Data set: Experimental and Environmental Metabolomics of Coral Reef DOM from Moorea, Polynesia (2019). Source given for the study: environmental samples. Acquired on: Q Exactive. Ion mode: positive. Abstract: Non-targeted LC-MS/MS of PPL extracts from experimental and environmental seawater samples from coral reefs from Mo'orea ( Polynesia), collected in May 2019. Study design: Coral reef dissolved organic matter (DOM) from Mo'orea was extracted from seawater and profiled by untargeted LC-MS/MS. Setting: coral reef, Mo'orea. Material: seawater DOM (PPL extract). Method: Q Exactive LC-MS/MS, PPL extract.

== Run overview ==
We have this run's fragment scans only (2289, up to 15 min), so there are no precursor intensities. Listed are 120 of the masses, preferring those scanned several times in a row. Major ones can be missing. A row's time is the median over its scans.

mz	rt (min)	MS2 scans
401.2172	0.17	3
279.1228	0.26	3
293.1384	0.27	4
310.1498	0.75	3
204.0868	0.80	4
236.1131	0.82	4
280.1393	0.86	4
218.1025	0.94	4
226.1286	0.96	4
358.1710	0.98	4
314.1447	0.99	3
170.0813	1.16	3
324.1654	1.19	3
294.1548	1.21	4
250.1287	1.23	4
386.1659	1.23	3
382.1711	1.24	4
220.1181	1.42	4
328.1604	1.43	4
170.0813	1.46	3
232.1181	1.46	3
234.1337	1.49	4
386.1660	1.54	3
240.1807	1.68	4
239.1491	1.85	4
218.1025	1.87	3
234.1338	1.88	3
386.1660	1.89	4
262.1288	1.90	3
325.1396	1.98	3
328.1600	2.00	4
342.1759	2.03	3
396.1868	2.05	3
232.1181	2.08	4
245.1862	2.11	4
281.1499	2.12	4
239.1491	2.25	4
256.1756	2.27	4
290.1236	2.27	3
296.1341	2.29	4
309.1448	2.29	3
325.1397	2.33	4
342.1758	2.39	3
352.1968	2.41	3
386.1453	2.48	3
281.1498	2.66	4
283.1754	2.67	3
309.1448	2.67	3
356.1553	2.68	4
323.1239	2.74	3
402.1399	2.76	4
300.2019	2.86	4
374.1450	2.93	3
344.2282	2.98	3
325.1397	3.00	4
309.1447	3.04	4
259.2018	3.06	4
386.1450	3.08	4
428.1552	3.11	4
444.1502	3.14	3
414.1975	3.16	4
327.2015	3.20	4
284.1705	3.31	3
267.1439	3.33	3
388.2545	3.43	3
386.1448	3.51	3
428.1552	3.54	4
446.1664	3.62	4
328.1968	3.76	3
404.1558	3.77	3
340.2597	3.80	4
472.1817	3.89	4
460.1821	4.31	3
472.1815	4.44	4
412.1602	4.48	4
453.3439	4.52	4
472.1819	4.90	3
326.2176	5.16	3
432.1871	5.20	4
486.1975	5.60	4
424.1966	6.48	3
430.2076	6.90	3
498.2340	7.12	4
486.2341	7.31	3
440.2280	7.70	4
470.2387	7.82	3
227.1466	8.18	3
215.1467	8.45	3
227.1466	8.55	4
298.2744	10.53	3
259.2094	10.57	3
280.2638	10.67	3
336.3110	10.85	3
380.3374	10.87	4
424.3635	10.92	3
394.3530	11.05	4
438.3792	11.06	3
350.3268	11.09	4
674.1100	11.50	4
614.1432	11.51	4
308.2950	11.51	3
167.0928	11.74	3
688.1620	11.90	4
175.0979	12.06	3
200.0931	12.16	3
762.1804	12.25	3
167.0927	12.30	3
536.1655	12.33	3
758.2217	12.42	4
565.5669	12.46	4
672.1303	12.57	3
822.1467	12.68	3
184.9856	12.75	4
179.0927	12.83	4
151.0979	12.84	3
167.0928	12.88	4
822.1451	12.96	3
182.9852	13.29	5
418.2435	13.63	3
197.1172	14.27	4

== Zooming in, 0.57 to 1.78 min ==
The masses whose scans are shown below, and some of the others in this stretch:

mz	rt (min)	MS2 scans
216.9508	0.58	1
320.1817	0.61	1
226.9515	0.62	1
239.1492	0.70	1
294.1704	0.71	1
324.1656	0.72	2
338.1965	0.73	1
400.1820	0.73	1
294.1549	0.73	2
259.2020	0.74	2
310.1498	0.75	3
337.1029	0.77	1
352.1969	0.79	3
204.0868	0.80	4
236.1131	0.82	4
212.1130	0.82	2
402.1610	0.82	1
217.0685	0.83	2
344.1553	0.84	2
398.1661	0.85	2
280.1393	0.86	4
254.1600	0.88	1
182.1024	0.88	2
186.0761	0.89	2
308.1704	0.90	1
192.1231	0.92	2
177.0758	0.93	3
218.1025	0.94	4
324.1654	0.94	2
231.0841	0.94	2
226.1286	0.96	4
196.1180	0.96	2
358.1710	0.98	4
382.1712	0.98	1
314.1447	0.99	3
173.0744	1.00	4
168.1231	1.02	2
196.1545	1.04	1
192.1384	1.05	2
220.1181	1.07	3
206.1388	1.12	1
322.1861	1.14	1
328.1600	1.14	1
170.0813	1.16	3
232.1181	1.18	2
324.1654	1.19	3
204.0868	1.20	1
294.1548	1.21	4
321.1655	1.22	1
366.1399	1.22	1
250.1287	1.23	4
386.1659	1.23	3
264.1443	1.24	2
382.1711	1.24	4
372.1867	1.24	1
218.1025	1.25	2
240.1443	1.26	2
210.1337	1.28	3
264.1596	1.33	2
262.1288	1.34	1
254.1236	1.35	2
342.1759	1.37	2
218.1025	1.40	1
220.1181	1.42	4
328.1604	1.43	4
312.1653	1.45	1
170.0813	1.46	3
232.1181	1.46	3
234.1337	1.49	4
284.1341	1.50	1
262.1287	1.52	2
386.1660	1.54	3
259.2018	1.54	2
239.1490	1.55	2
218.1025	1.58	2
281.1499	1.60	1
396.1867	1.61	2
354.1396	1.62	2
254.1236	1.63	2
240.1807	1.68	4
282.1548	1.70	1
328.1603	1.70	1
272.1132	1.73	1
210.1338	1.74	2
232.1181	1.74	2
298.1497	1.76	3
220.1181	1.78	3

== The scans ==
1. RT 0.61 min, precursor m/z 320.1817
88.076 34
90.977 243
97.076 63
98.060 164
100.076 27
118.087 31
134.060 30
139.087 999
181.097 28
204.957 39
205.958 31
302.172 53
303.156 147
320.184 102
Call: Tentative composition C13H26N3O6+. (p = 0.63).
Assigned peaks: 97.076 C5H9N2+; 98.060 C5H8NO+; 139.087 C7H11N2O+; 302.172 C13H24N3O5+; 303.156 C13H23N2O6+; 320.184 C13H26N3O6+ precursor

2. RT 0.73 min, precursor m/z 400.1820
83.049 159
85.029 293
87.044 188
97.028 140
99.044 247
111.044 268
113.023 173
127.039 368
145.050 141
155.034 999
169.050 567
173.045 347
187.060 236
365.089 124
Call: C15H30NO11+; most likely C15H26O11 as [M+NH4]+. No structure assigned. (p = 0.99).
Assigned peaks: 83.049 C5H7O+; 85.029 C4H5O2+; 87.044 C4H7O2+; 97.028 C5H5O2+; 99.044 C5H7O2+; 111.044 C6H7O2+; 113.023 C5H5O3+; 127.039 C6H7O3+; 145.050 C6H9O4+; 155.034 C7H7O4+; 169.050 C8H9O4+; 173.045 C7H9O5+; 187.060 C8H11O5+

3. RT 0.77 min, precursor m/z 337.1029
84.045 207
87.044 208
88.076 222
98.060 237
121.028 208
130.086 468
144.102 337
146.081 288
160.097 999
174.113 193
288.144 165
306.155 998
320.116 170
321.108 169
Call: Tentative composition C15H17N2O7+. This ion alone may not settle the call. (p = 0.56).
Assigned peaks: 84.045 C4H6NO+; 87.044 C4H7O2+; 88.076 C4H10NO+; 98.060 C5H8NO+; 121.028 C7H5O2+; 130.086 C6H12NO2+; 146.081 C6H12NO3+

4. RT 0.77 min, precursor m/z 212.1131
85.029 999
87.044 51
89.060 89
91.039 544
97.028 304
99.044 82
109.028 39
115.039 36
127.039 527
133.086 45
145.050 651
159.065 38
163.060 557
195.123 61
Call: Tentatively Methyl beta-galactoside, COC1OC(CO)C(O)C(O)C1O or a related isomer (C7H14O6, [M+NH4]+). (p = 0.51).
Assigned peaks: 85.029 C4H5O2+; 87.044 C4H7O2+; 89.060 C4H9O2+; 91.039 C3H7O3+; 97.028 C5H5O2+; 99.044 C5H7O2+; 127.039 C6H7O3+; 133.086 C6H13O3+; 145.050 C6H9O4+; 163.060 C6H11O5+

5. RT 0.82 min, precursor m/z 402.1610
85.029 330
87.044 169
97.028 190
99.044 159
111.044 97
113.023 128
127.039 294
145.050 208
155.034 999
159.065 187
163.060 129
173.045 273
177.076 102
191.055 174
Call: Tentatively COC(=O)C1OC(OC)C(O)C(O)C1OC1OC(CO)C(O)C(O)C1O or a related isomer (C14H24O12, [M+NH4]+). (p = 0.51).
Assigned peaks: 85.029 C4H5O2+; 87.044 C4H7O2+; 97.028 C5H5O2+; 99.044 C5H7O2+; 111.044 C6H7O2+; 113.023 C5H5O3+; 127.039 C6H7O3+; 145.050 C6H9O4+; 155.034 C7H7O4+; 159.065 C7H11O4+; 163.060 C6H11O5+; 173.045 C7H9O5+; 177.076 C7H13O5+; 191.055 C7H11O6+

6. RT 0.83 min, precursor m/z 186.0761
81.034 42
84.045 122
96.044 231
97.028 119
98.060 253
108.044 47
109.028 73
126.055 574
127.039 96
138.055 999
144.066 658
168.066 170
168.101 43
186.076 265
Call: Ion formula C8H12NO4+; adduct and structure open. May be an in-source fragment. (p = 1.00).
Assigned peaks: 81.034 C5H5O+; 84.045 C4H6NO+; 96.044 C5H6NO+; 97.028 C5H5O2+; 98.060 C5H8NO+; 108.044 C6H6NO+; 109.028 C6H5O2+; 126.055 C6H8NO2+; 127.039 C6H7O3+; 138.055 C7H8NO2+; 144.066 C6H10NO3+; 168.066 C8H10NO3+; 186.076 C8H12NO4+ precursor

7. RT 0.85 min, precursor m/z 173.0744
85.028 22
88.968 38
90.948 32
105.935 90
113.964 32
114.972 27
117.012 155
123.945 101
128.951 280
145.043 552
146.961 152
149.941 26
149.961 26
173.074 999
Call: C7H13N2OS+; most likely C7H12N2OS as [M+H]+. No structure assigned. This scan alone may not settle the call. (p = 0.89).
Assigned peaks: 117.012 C3H5N2OS+; 145.043 C5H9N2OS+; 173.074 C7H13N2OS+ precursor

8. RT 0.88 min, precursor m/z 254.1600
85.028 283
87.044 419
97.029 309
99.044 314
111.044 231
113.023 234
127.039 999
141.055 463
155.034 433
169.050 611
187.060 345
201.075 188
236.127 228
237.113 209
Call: C10H24NO6+; most likely C10H20O6 as [M+NH4]+. No structure assigned. This scan alone may not settle the call. (p = 0.86).
Assigned peaks: 85.028 C4H5O2+; 87.044 C4H7O2+; 97.029 C5H5O2+; 99.044 C5H7O2+; 111.044 C6H7O2+; 113.023 C5H5O3+; 127.039 C6H7O3+; 141.055 C7H9O3+

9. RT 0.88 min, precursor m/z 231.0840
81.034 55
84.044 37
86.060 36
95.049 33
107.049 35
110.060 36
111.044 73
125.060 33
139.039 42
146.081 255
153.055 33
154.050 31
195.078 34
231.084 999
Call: Tentative composition C8H16NaO6+.

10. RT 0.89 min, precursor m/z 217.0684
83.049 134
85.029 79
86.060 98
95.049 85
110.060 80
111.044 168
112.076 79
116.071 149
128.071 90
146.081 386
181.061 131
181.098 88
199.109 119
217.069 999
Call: Comes out with scan 4, and the two masses fit one molecule, C7H14O6, as [M+NH4]+ there and [M+Na]+ here. That would make the ion C7H14NaO6+.

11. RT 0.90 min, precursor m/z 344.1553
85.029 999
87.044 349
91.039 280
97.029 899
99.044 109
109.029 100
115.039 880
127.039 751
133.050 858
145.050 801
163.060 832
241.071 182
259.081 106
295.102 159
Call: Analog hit: 3-Hexenylvicianoside | CCC=CCCOC1OC(COC2OCC(O)C(O)C2O)C(O)C(O)C1O | [M+NH4]+ | delta -68.0626 | -C5H8. (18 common, 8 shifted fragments) That gives C12H22O10 ([M+NH4]+). The link is tentative.
Assigned peaks: 85.029 C4H5O2+; 91.039 C3H7O3+; 97.029 C5H5O2+; 99.044 C5H7O2+; 109.029 C6H5O2+; 115.039 C5H7O3+; 127.039 C6H7O3+; 133.050 C5H9O4+; 145.050 C6H9O4+; 163.060 C6H11O5+; 241.071 C11H13O6+; 259.081 C11H15O7+; 295.102 C11H19O9+

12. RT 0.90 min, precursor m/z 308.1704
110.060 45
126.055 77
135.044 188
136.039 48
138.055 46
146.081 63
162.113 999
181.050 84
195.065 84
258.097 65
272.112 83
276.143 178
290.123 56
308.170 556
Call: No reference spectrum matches. Candidate ion formulas, none certain: C13H26NO7+, score 0.20. Neutral losses: CH4O to 276.143, C6H10O4 to 162.113. By mass alone: 162.113 C7H16NO3+, 146.081 C6H12NO3+.

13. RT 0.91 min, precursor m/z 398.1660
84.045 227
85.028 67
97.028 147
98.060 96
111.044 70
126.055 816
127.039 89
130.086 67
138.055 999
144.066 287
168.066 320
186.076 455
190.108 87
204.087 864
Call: Tentatively COC1C(O)C(CO)OC(OC2C(O)C(CO)OC(O)C2NC(C)=O)C1O or a related isomer (C15H27NO11, [M+H]+). (p = 0.52).
Assigned peaks: 84.045 C4H6NO+; 85.028 C4H5O2+; 97.028 C5H5O2+; 98.060 C5H8NO+; 111.044 C6H7O2+; 126.055 C6H8NO2+; 127.039 C6H7O3+; 130.086 C6H12NO2+; 138.055 C7H8NO2+; 144.066 C6H10NO3+; 168.066 C8H10NO3+; 186.076 C8H12NO4+; 190.108 C8H16NO4+; 204.087 C8H14NO5+

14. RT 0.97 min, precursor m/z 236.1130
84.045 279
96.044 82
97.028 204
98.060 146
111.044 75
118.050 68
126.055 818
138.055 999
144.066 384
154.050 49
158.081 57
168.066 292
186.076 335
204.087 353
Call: Likely Methyl 2-acetamido-2-deoxy-glucopyranoside, COC1OC(CO)C(O)C(O)C1NC(C)=O or a close isomer (C9H17NO6, [M+H]+). (p = 0.77). Class: Organooxygen compounds.
Assigned peaks: 84.045 C4H6NO+; 96.044 C5H6NO+; 97.028 C5H5O2+; 98.060 C5H8NO+; 111.044 C6H7O2+; 118.050 C4H8NO3+; 126.055 C6H8NO2+; 138.055 C7H8NO2+; 144.066 C6H10NO3+; 154.050 C7H8NO3+; 158.081 C7H12NO3+; 168.066 C8H10NO3+; 186.076 C8H12NO4+; 204.087 C8H14NO5+

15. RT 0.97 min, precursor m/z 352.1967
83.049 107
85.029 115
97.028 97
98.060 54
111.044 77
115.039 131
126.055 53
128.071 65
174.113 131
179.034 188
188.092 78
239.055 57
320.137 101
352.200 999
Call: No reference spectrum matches. Formula: undetermined. By mass alone: 174.113 C8H16NO3+, 128.071 C6H10NO2+, 126.055 C6H8NO2+, 115.039 C5H7O3+, 111.044 C6H7O2+, 98.060 C5H8NO+, 97.028 C5H5O2+, 85.029 C4H5O2+, 83.049 C5H7O+.

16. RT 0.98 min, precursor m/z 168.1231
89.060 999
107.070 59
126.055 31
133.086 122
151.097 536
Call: Likely Triethylene glycol, OCCOCCOCCO (C6H14O4, [M+NH4]+). (p = 0.81).
Assigned peaks: 89.060 C4H9O2+ (piece *CCOCCO); 107.070 C4H11O3+ (piece *OCCOCCO); 133.086 C6H13O3+; 151.097 C6H15O4+
Structure candidates for C6H14O4 [M+NH4]+, most likely first: 0.81 Triethylene glycol, OCCOCCOCCO; 0.19 none of these

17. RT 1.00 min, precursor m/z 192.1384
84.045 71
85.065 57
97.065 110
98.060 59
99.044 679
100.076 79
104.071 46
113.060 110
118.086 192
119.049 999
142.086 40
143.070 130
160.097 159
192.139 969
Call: Ion formula C12H18NO+; adduct and structure open.

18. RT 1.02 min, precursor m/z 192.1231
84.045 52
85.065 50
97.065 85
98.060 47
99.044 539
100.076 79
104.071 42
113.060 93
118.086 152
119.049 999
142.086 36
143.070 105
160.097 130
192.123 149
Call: C8H18NO4+; most likely C8H17NO4 as [M+H]+. No structure assigned.

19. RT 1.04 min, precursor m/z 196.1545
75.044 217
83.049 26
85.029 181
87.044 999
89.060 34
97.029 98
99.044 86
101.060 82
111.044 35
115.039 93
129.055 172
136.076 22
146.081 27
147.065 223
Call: C8H22NO4+; most likely C8H18O4 as [M+NH4]+. No structure assigned. (p = 0.85).
Assigned peaks: 75.044 C3H7O2+; 85.029 C4H5O2+; 87.044 C4H7O2+; 99.044 C5H7O2+; 101.060 C5H9O2+

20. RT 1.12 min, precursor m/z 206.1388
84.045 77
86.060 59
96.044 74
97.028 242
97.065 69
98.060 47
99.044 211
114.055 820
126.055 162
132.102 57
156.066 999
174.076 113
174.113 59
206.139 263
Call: Ion formula C9H20NO4+; adduct and structure open. Some main peaks are unassigned, so the spectrum may be mixed.

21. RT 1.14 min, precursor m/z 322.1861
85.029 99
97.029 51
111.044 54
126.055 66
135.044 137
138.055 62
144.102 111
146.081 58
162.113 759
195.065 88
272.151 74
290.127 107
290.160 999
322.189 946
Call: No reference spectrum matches. Candidate ion formulas, none certain: C14H28NO7+, score 0.79. If C14H28NO7+: fragment formulas: 290.160 C13H24NO6+, 162.113 C7H16NO3+, 135.044 C8H7O2+, 111.044 C6H7O2+, 97.029 C5H5O2+, 85.029 C4H5O2+. Neutral losses: CH4O to 290.160.

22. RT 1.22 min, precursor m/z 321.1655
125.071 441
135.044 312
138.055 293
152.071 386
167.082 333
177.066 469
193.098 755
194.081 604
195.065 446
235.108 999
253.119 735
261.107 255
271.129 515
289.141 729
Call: C13H25N2O7+; most likely C13H24N2O7 as [M+H]+. No structure assigned. (p = 0.90).
Assigned peaks: 125.071 C6H9N2O+; 135.044 C8H7O2+; 138.055 C7H8NO2+; 152.071 C8H10NO2+; 167.082 C8H11N2O2+; 193.098 C10H13N2O2+; 194.081 C10H12NO3+; 195.065 C10H11O4+; 235.108 C12H15N2O3+; 253.119 C12H17N2O4+; 271.129 C12H19N2O5+

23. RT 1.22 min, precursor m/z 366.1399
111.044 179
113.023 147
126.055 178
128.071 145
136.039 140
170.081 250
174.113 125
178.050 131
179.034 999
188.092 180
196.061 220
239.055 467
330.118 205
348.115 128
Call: C14H24NO10+; most likely C14H23NO10 as [M+H]+. No structure assigned. (p = 0.97).
Assigned peaks: 111.044 C6H7O2+; 113.023 C5H5O3+; 126.055 C6H8NO2+; 128.071 C6H10NO2+; 136.039 C7H6NO2+; 170.081 C8H12NO3+; 174.113 C8H16NO3+; 178.050 C9H8NO3+; 179.034 C9H7O4+; 188.092 C8H14NO4+; 196.061 C9H10NO4+; 239.055 C11H11O6+; 330.118 C14H20NO8+

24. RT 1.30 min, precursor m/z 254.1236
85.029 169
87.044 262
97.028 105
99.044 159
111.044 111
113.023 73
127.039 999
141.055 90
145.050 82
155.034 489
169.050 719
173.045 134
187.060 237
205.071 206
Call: C9H20NO7+; most likely C9H16O7 as [M+NH4]+. No structure assigned. (p = 0.99).
Assigned peaks: 85.029 C4H5O2+; 87.044 C4H7O2+; 97.028 C5H5O2+; 99.044 C5H7O2+; 111.044 C6H7O2+; 113.023 C5H5O3+; 127.039 C6H7O3+; 141.055 C7H9O3+; 145.050 C6H9O4+; 155.034 C7H7O4+; 169.050 C8H9O4+; 173.045 C7H9O5+; 187.060 C8H11O5+; 205.071 C8H13O6+

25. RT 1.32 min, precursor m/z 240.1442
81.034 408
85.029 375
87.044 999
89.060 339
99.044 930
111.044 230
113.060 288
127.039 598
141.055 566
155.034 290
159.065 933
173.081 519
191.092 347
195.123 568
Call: C9H22NO6+; most likely C9H18O6 as [M+NH4]+. No structure assigned. (p = 0.99).
Assigned peaks: 81.034 C5H5O+; 85.029 C4H5O2+; 87.044 C4H7O2+; 89.060 C4H9O2+; 99.044 C5H7O2+; 111.044 C6H7O2+; 113.060 C6H9O2+; 127.039 C6H7O3+; 141.055 C7H9O3+; 159.065 C7H11O4+; 173.081 C8H13O4+; 191.092 C8H15O5+; 195.123 C8H19O5+

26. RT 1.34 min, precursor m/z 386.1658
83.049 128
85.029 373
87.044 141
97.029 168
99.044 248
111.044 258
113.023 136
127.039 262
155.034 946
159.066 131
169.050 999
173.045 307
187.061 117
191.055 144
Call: C14H28NO11+; most likely C14H24O11 as [M+NH4]+. No structure assigned. (p = 0.98).
Assigned peaks: 83.049 C5H7O+; 85.029 C4H5O2+; 87.044 C4H7O2+; 97.029 C5H5O2+; 99.044 C5H7O2+; 111.044 C6H7O2+; 113.023 C5H5O3+; 127.039 C6H7O3+; 155.034 C7H7O4+; 159.066 C7H11O4+; 169.050 C8H9O4+; 173.045 C7H9O5+; 187.061 C8H11O5+; 191.055 C7H11O6+

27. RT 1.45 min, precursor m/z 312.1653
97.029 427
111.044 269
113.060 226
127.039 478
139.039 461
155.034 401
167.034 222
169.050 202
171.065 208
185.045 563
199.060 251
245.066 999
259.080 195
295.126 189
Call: Tentative composition C12H26NO8+. This ion alone may not settle the call. (p = 0.86).
Assigned peaks: 97.029 C5H5O2+; 111.044 C6H7O2+; 113.060 C6H9O2+; 127.039 C6H7O3+; 139.039 C7H7O3+; 155.034 C7H7O4+; 167.034 C8H7O4+; 169.050 C8H9O4+; 171.065 C8H11O4+; 199.060 C9H11O5+

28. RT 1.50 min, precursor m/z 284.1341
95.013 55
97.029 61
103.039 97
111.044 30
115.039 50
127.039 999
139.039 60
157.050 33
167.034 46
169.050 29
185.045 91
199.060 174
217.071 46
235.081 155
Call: C10H22NO8+; most likely C10H18O8 as [M+NH4]+. No structure assigned. (p = 0.99). Class: Organooxygen compounds.
Assigned peaks: 95.013 C5H3O2+; 97.029 C5H5O2+; 103.039 C4H7O3+; 115.039 C5H7O3+; 127.039 C6H7O3+; 139.039 C7H7O3+; 167.034 C8H7O4+; 185.045 C8H9O5+; 199.060 C9H11O5+; 217.071 C9H13O6+; 235.081 C9H15O7+
Structure candidates for C10H18O8 [M+NH4]+, most likely first: 0.16 COC(=O)C1(OC)CC(O)C(O)C(C(O)CO)O1 (in silico); 0.04 COC1(C(=O)O)CC(O)CC(C(O)C(O)CO)O1; 0.80 none of these

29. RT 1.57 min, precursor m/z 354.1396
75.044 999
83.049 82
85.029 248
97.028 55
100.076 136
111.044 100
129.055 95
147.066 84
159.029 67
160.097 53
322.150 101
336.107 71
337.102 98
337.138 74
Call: C13H24NO10+; most likely C13H20O10 as [M+NH4]+. No structure assigned. (p = 0.88).
Assigned peaks: 75.044 C3H7O2+; 83.049 C5H7O+; 85.029 C4H5O2+; 97.028 C5H5O2+; 111.044 C6H7O2+; 129.055 C6H9O3+; 147.066 C6H11O4+; 159.029 C6H7O5+; 160.097 C7H14NO3+

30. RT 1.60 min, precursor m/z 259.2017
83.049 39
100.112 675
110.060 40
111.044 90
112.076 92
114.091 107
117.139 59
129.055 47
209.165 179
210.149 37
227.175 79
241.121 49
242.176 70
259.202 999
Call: Tentatively 7-(6-aminohexylamino)-7-oxoheptanoic acid, NCCCCCCNC(=O)CCCCCC(=O)O or a related isomer (C13H26N2O3, [M+H]+). (p = 0.52).
Assigned peaks: 83.049 C5H7O+; 100.112 C6H14N+; 110.060 C6H8NO+; 111.044 C6H7O2+; 112.076 C6H10NO+; 114.091 C6H12NO+; 117.139 C6H17N2+; 129.055 C6H9O3+; 209.165 C12H21N2O+; 210.149 C12H20NO2+; 227.175 C12H23N2O2+; 242.176 C13H24NO3+; 259.202 C13H27N2O3+ precursor
Structure candidates for C13H26N2O3 [M+H]+, most likely first: 0.27 7-(6-aminohexylamino)-7-oxoheptanoic acid, NCCCCCCNC(=O)CCCCCC(=O)O; 0.03 methyl 6-(6-aminohexylamino)-6-oxohexanoate, COC(=O)CCCCC(=O)NCCCCCCN; 0.70 none of these

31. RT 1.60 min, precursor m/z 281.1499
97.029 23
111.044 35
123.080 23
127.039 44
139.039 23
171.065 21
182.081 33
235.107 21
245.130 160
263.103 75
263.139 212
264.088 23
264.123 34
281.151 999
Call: Ion formula C14H21N2O4+; adduct and structure open. This scan alone may not settle the call. (p = 0.95).
Assigned peaks: 97.029 C5H5O2+; 111.044 C6H7O2+; 123.080 C8H11O+; 127.039 C6H7O3+; 139.039 C7H7O3+; 171.065 C8H11O4+; 182.081 C9H12NO3+; 245.130 C14H17N2O2+; 263.139 C14H19N2O3+; 264.123 C14H18NO4+; 281.151 C14H21N2O4+ precursor

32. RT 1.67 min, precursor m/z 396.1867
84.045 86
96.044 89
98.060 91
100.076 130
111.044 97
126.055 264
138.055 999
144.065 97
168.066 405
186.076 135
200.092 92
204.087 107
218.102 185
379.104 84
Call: Tentatively COC1OC(C)C(OC2OC(CO)C(O)C(OC)C2NC(C)=O)C(O)C1O or a related isomer (C16H29NO10, [M+H]+). (p = 0.51).
Assigned peaks: 84.045 C4H6NO+; 96.044 C5H6NO+; 98.060 C5H8NO+; 100.076 C5H10NO+; 111.044 C6H7O2+; 126.055 C6H8NO2+; 138.055 C7H8NO2+; 144.065 C6H10NO3+; 168.066 C8H10NO3+; 186.076 C8H12NO4+; 200.092 C9H14NO4+; 204.087 C8H14NO5+; 218.102 C9H16NO5+

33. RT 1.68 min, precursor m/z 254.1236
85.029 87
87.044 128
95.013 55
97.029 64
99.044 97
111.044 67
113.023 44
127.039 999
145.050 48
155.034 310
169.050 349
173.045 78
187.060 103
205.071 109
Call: C9H20NO7+; most likely C9H16O7 as [M+NH4]+. No structure assigned. (p = 0.99).
Assigned peaks: 85.029 C4H5O2+; 87.044 C4H7O2+; 95.013 C5H3O2+; 97.029 C5H5O2+; 99.044 C5H7O2+; 111.044 C6H7O2+; 113.023 C5H5O3+; 127.039 C6H7O3+; 145.050 C6H9O4+; 155.034 C7H7O4+; 169.050 C8H9O4+; 173.045 C7H9O5+; 187.060 C8H11O5+; 205.071 C8H13O6+

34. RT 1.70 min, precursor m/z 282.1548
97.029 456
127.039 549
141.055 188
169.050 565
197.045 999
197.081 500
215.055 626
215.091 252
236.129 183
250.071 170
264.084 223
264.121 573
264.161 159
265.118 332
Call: Tentative composition C11H24NO7+. This scan alone may not settle the call. (p = 0.75).
Assigned peaks: 97.029 C5H5O2+; 127.039 C6H7O3+; 141.055 C7H9O3+; 169.050 C8H9O4+; 197.081 C10H13O4+; 215.091 C10H15O5+

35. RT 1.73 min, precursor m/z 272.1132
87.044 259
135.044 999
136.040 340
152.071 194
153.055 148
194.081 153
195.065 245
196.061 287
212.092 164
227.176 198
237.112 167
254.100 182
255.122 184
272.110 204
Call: Ion formula C12H18NO6+; adduct and structure open. (p = 1.00).
Assigned peaks: 87.044 C4H7O2+; 135.044 C8H7O2+; 136.040 C7H6NO2+; 152.071 C8H10NO2+; 153.055 C8H9O3+; 194.081 C10H12NO3+; 195.065 C10H11O4+; 196.061 C9H10NO4+; 212.092 C10H14NO4+

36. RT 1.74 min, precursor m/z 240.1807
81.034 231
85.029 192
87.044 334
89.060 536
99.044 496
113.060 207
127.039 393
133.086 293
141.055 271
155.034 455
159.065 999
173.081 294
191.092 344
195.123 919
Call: C10H26NO5+; most likely C10H22O5 as [M+NH4]+. No structure assigned. (p = 0.90).
Assigned peaks: 81.034 C5H5O+; 85.029 C4H5O2+; 87.044 C4H7O2+; 89.060 C4H9O2+; 99.044 C5H7O2+; 113.060 C6H9O2+; 195.123 C8H19O5+

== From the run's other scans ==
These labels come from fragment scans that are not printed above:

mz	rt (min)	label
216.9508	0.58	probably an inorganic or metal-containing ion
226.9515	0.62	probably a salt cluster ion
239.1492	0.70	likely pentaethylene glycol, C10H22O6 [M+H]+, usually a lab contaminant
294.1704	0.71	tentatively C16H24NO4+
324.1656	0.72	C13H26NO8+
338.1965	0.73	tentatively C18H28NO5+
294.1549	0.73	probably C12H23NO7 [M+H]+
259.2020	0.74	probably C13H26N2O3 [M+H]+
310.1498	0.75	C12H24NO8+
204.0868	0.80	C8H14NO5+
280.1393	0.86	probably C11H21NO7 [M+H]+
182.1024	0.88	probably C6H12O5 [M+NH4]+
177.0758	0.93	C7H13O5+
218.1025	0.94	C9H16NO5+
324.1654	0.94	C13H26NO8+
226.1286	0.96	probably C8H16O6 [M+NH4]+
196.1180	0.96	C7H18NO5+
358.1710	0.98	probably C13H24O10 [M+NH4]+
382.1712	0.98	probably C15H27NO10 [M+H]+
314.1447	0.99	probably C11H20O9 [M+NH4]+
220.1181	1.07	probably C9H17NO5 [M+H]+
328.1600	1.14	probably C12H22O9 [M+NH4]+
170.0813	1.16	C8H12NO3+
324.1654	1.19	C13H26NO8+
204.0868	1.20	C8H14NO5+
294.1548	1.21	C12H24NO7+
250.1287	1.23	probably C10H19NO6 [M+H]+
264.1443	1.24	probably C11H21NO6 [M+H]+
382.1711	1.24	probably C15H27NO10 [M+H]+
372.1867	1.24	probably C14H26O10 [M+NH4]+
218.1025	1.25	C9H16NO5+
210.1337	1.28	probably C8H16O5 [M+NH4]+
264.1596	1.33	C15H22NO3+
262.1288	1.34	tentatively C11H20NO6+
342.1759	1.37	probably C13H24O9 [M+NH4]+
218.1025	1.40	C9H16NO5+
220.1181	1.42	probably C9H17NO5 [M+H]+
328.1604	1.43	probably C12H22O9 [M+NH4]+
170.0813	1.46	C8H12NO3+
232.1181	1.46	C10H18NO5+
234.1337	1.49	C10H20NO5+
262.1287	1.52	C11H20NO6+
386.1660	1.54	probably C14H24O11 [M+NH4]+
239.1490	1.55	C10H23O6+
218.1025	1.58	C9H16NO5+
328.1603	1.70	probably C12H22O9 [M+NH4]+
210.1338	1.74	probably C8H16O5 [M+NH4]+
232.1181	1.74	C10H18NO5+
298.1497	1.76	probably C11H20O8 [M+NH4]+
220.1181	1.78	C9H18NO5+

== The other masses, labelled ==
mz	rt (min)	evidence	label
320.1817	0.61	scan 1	tentatively C13H26N3O6+
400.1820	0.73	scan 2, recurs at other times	probably C15H26O11 [M+NH4]+ (perhaps background, or a peak's tail)
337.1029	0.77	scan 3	tentatively C15H17N2O7+
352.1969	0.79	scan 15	unknown
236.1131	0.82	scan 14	likely Methyl 2-acetamido-2-deoxy-glucopyranoside or an isomer, C9H17NO6 [M+H]+
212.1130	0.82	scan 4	tentatively Methyl beta-galactoside or an isomer, C7H14O6 [M+NH4]+
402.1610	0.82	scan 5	tentatively COC(=O)C1OC(OC)C(O)C(O)C1OC1OC(CO)C(O)C(O)C1O or an isomer, C14H24O12 [M+NH4]+
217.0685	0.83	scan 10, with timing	probably [M+Na]+ of the molecule that gives 212.1130 (tentatively Methyl beta-galactoside or an isomer)
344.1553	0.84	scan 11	probably C12H22O10 [M+NH4]+
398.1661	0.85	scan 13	tentatively COC1C(O)C(CO)OC(OC2C(O)C(CO)OC(O)C2NC(C)=O)C1O or an isomer, C15H27NO11 [M+H]+
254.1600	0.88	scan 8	probably C10H20O6 [M+NH4]+
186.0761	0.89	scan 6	C8H12NO4+
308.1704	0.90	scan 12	unknown
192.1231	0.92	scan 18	probably C8H17NO4 [M+H]+
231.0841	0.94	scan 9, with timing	probably [M+Na]+ of the molecule that gives 226.1286 (C8H16O6)
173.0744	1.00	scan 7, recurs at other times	probably C7H12N2OS [M+H]+ (perhaps background, or a peak's tail)
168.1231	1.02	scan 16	likely Triethylene glycol, C6H14O4 [M+NH4]+, usually a lab contaminant
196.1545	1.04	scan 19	probably C8H18O4 [M+NH4]+
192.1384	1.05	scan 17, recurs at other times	probably C12H18NO+ (perhaps background, or a peak's tail)
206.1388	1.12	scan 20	probably C9H20NO4+ (the spectrum may be mixed)
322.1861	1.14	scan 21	unknown
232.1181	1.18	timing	probably [M+H-H2O]+ of the molecule that gives 250.1287 (C10H19NO6)
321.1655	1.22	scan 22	probably C13H24N2O7 [M+H]+
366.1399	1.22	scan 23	probably C14H23NO10 [M+H]+
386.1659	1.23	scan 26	probably C14H24O11 [M+NH4]+
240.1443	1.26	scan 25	probably C9H18O6 [M+NH4]+
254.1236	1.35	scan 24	probably C9H16O7 [M+NH4]+
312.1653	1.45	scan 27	tentatively C12H26NO8+
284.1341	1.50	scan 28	probably C10H18O8 [M+NH4]+
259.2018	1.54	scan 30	tentatively 7-(6-aminohexylamino)-7-oxoheptanoic acid or an isomer, C13H26N2O3 [M+H]+, usually a lab contaminant
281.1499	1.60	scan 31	probably C14H21N2O4+
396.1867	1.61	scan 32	tentatively COC1OC(C)C(OC2OC(CO)C(O)C(OC)C2NC(C)=O)C(O)C1O or an isomer, C16H29NO10 [M+H]+
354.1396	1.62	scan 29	probably C13H20O10 [M+NH4]+
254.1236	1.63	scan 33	probably C9H16O7 [M+NH4]+
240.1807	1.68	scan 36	probably C10H22O5 [M+NH4]+
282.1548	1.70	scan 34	tentatively C11H24NO7+
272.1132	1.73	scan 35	C12H18NO6+

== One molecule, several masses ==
- At 0.82 min, 2 masses probably come from one molecule, tentatively Methyl beta-galactoside or an isomer (C7H14O6): 212.1130 [M+NH4]+ and 217.0685 [M+Na]+.
- At 0.96 min, 2 masses probably come from one molecule, C8H16O6: 226.1286 [M+NH4]+ and 231.0841 [M+Na]+.
- At 1.23 min, 2 masses probably come from one molecule, C10H19NO6: 250.1287 [M+H]+ and 232.1181 [M+H-H2O]+.